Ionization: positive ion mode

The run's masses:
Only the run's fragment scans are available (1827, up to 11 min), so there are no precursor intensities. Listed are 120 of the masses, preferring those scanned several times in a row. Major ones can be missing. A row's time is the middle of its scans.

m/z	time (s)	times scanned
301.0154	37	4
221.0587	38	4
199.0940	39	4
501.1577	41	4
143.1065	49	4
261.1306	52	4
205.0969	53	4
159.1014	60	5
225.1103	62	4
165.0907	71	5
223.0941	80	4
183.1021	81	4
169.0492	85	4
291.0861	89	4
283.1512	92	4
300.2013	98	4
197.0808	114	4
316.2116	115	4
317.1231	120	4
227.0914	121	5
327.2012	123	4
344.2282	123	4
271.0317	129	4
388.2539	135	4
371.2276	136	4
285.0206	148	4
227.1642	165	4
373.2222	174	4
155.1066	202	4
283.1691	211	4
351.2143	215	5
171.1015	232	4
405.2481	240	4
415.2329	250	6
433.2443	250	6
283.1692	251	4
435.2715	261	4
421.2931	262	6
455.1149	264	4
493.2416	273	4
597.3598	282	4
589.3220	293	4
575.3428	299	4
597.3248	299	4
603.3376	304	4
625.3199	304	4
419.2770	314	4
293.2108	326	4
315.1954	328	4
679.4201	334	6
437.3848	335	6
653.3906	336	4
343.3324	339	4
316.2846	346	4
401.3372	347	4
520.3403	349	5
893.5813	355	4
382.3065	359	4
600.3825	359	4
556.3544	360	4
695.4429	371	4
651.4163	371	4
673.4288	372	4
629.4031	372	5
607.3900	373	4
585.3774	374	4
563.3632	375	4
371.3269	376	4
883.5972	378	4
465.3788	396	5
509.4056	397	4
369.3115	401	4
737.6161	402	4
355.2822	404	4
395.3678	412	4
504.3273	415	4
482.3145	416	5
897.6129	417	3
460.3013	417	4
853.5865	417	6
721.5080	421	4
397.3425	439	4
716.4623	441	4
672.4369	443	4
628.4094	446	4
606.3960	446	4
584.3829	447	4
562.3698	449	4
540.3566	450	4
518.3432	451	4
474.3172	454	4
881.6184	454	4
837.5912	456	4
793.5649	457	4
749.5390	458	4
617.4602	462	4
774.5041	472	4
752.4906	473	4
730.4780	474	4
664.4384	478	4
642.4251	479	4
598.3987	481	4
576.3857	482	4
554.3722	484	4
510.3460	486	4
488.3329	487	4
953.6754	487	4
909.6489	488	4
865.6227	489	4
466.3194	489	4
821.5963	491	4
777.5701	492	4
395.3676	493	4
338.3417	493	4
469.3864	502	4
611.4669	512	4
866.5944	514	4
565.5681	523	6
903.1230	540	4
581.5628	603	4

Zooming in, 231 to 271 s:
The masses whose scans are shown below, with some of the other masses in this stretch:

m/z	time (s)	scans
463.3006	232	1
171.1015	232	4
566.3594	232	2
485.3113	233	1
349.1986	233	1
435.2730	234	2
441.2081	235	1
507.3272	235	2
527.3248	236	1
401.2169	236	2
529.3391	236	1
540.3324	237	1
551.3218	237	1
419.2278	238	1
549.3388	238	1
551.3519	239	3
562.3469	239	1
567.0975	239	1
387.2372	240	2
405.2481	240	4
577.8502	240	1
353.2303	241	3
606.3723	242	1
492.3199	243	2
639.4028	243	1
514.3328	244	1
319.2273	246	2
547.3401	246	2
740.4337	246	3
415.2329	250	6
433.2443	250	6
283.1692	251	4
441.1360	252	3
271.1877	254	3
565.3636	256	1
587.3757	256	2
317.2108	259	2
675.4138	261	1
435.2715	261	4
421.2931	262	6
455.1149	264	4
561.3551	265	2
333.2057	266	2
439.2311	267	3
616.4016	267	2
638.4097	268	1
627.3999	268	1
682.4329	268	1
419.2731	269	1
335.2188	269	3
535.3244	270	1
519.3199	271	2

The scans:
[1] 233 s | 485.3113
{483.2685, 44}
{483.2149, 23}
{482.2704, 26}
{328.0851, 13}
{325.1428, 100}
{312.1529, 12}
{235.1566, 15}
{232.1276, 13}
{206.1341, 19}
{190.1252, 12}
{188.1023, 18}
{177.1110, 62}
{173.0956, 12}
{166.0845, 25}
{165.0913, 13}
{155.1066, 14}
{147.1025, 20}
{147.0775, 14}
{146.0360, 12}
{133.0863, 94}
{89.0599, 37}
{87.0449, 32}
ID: Ion formula probably C26H45O8+.

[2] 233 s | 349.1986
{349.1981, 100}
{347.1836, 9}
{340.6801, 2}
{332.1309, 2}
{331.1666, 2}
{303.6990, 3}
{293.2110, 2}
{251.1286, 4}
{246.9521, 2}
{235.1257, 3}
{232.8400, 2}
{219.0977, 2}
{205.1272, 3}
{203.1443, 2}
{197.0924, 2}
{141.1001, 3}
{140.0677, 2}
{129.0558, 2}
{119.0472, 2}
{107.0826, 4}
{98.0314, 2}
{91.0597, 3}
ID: Ion formula probably C18H30NaO5+.

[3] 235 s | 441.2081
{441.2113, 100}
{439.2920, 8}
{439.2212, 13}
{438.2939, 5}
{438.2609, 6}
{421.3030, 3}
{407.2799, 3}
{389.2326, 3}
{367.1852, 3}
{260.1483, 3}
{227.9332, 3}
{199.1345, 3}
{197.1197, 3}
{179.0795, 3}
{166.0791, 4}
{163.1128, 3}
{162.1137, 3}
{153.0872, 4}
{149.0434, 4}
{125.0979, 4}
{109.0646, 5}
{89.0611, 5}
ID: Ion formula probably C20H34NaO9+. This ion alone may not settle the call.

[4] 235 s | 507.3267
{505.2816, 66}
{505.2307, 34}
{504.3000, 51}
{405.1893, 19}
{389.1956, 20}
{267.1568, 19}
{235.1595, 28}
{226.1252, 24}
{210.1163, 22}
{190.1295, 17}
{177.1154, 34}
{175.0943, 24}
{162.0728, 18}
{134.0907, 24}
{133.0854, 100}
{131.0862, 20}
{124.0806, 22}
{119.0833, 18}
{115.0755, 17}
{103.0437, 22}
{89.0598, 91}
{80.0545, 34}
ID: By mass alone: 115.0755 C6H11O2+, 89.0598 C4H9O2+.

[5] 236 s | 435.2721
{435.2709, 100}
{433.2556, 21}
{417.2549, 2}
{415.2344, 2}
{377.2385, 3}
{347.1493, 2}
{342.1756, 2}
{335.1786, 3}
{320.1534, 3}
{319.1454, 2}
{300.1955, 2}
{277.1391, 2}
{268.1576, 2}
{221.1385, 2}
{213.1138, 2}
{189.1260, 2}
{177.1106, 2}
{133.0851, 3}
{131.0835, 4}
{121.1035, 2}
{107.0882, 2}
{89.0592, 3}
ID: Ion formula probably C25H39O6+. This scan alone may not settle the call.

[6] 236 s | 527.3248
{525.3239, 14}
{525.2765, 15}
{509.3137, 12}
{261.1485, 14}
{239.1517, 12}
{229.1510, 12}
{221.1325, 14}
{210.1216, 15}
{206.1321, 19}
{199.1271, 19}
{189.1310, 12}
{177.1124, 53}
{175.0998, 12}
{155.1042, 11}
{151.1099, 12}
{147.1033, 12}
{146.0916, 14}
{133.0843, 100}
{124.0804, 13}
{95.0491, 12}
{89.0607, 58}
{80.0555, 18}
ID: Neutral losses: H2O to 509.3137. By mass alone: 146.0916 C5H12N3O2+, 95.0491 C6H7O+.

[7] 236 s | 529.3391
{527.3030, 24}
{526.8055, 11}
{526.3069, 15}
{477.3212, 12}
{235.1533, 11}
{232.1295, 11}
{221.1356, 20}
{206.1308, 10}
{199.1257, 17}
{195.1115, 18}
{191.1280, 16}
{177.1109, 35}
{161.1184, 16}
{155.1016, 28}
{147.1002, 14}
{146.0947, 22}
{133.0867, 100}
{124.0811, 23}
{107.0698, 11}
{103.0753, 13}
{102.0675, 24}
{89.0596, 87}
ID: By mass alone: 107.0698 C4H11O3+, 103.0753 C5H11O2+, 89.0596 C4H9O2+.

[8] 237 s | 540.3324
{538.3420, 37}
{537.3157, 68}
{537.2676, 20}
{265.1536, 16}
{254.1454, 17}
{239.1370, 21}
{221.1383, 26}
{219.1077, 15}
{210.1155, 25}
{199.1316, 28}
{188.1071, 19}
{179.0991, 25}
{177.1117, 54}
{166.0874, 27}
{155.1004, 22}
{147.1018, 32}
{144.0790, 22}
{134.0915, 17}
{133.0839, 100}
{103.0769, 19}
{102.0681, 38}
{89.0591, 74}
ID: By mass alone: 147.1018 C7H15O3+, 89.0591 C4H9O2+.

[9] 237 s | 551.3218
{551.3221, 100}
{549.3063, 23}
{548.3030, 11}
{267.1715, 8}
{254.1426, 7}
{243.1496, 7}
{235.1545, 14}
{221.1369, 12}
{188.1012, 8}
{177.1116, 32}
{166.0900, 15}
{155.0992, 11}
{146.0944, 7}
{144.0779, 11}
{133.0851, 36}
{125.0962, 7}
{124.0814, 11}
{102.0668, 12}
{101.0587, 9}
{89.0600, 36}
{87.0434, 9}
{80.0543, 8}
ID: By mass alone: 125.0962 C8H13O+, 89.0600 C4H9O2+, 87.0434 C4H7O2+.

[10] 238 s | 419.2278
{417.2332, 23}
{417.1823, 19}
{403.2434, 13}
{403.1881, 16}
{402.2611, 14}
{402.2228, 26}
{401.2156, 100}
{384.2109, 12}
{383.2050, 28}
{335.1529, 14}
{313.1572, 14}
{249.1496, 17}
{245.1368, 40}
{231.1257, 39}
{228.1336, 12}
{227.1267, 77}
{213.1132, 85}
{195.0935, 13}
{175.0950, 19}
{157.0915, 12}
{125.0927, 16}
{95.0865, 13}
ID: Ion formula probably C21H31N4O5+. This scan alone may not settle the call.

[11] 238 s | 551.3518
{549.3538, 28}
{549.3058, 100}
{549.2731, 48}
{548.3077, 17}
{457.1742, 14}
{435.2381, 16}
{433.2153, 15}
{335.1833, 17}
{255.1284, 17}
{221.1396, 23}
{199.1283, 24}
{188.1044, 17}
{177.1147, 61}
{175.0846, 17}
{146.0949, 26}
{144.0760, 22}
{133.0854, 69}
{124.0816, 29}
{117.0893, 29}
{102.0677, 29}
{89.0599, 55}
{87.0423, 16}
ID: By mass alone: 144.0760 C5H10N3O2+, 89.0599 C4H9O2+.

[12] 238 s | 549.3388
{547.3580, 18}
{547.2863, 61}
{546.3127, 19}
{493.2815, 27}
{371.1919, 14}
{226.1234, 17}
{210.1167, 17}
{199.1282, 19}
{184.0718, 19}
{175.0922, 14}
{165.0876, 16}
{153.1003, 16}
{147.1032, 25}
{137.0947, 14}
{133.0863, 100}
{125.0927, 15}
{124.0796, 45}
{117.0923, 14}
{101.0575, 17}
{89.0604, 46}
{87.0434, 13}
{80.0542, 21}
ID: By mass alone: 87.0434 C4H7O2+.

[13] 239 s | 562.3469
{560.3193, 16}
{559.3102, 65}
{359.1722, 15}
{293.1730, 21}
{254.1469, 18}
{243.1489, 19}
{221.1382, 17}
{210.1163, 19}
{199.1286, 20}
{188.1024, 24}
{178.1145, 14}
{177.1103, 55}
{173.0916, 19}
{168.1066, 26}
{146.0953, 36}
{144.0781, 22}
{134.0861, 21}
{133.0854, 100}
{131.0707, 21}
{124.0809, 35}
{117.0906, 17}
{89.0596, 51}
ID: By mass alone: 173.0916 C7H13N2O3+, 131.0707 C6H11O3+, 117.0906 C6H13O2+, 89.0596 C4H9O2+.

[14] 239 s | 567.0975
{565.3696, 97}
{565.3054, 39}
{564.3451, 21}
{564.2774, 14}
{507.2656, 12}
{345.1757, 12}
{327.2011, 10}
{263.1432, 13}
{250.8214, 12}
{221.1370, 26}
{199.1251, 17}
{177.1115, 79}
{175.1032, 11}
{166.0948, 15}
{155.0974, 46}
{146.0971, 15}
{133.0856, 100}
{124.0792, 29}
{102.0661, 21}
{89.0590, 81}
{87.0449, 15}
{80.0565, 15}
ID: By mass alone: 102.0661 C3H8N3O+, 89.0590 C4H9O2+.

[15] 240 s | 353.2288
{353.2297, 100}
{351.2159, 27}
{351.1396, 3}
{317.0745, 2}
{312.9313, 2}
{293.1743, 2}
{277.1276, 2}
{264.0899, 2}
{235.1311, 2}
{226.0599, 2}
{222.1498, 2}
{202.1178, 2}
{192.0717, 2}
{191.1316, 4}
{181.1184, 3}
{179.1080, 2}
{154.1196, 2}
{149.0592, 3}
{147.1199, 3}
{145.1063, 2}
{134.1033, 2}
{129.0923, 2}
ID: Unknown.

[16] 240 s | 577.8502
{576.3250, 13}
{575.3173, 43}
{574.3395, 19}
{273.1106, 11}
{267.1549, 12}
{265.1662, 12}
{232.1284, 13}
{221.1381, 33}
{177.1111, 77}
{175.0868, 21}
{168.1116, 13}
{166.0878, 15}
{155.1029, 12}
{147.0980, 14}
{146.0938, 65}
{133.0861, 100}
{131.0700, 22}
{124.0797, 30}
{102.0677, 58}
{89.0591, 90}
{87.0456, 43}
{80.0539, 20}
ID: By mass alone: 131.0700 C6H11O3+, 89.0591 C4H9O2+.

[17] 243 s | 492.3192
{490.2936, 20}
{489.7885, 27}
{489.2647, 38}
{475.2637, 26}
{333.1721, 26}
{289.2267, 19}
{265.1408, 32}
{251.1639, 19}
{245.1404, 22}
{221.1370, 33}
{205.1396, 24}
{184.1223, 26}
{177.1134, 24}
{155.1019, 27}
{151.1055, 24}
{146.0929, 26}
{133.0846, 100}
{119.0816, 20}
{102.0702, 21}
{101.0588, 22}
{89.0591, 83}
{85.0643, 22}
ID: By mass alone: 119.0816 C4H11N2O2+, 89.0591 C4H9O2+.

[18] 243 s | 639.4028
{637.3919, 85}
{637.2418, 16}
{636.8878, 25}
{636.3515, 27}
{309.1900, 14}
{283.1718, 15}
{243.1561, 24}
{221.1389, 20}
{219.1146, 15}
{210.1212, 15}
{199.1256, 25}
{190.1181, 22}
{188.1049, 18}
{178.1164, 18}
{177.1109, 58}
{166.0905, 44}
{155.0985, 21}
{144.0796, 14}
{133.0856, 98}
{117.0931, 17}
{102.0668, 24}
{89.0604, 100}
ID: Ion formula probably C35H60O8P+.

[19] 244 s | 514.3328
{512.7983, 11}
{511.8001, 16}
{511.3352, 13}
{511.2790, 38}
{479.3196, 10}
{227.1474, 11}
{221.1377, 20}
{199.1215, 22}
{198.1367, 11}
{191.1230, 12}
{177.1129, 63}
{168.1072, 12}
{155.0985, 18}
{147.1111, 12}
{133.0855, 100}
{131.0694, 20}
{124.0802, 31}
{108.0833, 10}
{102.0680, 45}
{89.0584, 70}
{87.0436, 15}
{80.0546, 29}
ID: By mass alone: 87.0436 C4H7O2+.

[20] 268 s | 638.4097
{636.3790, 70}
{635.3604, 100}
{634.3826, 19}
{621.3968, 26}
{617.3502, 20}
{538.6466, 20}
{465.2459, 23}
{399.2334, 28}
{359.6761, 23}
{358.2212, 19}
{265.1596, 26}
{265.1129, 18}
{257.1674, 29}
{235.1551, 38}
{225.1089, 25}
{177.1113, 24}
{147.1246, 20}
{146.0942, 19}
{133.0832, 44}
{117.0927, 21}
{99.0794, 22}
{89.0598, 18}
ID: By mass alone: 89.0598 C4H9O2+.

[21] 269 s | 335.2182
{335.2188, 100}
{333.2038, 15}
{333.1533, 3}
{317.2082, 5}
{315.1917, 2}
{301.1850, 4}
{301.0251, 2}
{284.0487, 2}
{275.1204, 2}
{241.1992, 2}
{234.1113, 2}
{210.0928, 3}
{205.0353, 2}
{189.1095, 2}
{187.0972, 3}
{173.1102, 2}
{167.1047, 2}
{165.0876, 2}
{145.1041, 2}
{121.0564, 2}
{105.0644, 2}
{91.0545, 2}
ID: Ion formula probably C18H32NaO4+. This scan alone may not settle the call.

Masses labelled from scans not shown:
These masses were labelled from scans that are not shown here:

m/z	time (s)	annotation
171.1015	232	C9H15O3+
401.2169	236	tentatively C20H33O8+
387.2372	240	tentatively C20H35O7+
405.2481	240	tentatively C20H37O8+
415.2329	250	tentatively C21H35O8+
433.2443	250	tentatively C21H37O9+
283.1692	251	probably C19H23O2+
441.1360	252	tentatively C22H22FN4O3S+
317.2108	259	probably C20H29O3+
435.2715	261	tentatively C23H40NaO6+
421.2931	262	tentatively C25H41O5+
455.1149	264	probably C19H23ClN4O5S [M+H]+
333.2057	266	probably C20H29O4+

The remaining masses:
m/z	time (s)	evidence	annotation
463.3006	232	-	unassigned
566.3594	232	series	likely a PEG-type polymer or detergent, in a series 44.026 Da apart in neutral mass
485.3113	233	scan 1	tentatively C26H45O8+
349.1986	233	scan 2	tentatively C18H30NaO5+
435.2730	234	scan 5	tentatively C25H39O6+
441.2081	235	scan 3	tentatively C20H34NaO9+
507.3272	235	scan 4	unassigned
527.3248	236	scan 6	unassigned
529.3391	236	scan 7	unassigned
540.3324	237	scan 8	unassigned
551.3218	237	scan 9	unassigned
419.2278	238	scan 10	tentatively C21H31N4O5+
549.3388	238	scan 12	unassigned
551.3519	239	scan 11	unassigned
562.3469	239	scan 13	unassigned
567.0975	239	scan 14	unassigned
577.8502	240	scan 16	unassigned
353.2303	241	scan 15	unassigned
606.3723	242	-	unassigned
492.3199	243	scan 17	unassigned
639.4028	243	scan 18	tentatively C35H60O8P+
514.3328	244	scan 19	unassigned
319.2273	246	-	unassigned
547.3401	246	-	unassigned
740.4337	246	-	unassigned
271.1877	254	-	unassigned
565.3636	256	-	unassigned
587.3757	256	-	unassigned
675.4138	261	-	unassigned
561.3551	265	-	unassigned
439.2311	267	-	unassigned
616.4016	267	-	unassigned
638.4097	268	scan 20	unassigned
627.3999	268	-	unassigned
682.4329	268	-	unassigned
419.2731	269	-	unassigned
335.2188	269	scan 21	tentatively C18H32NaO4+
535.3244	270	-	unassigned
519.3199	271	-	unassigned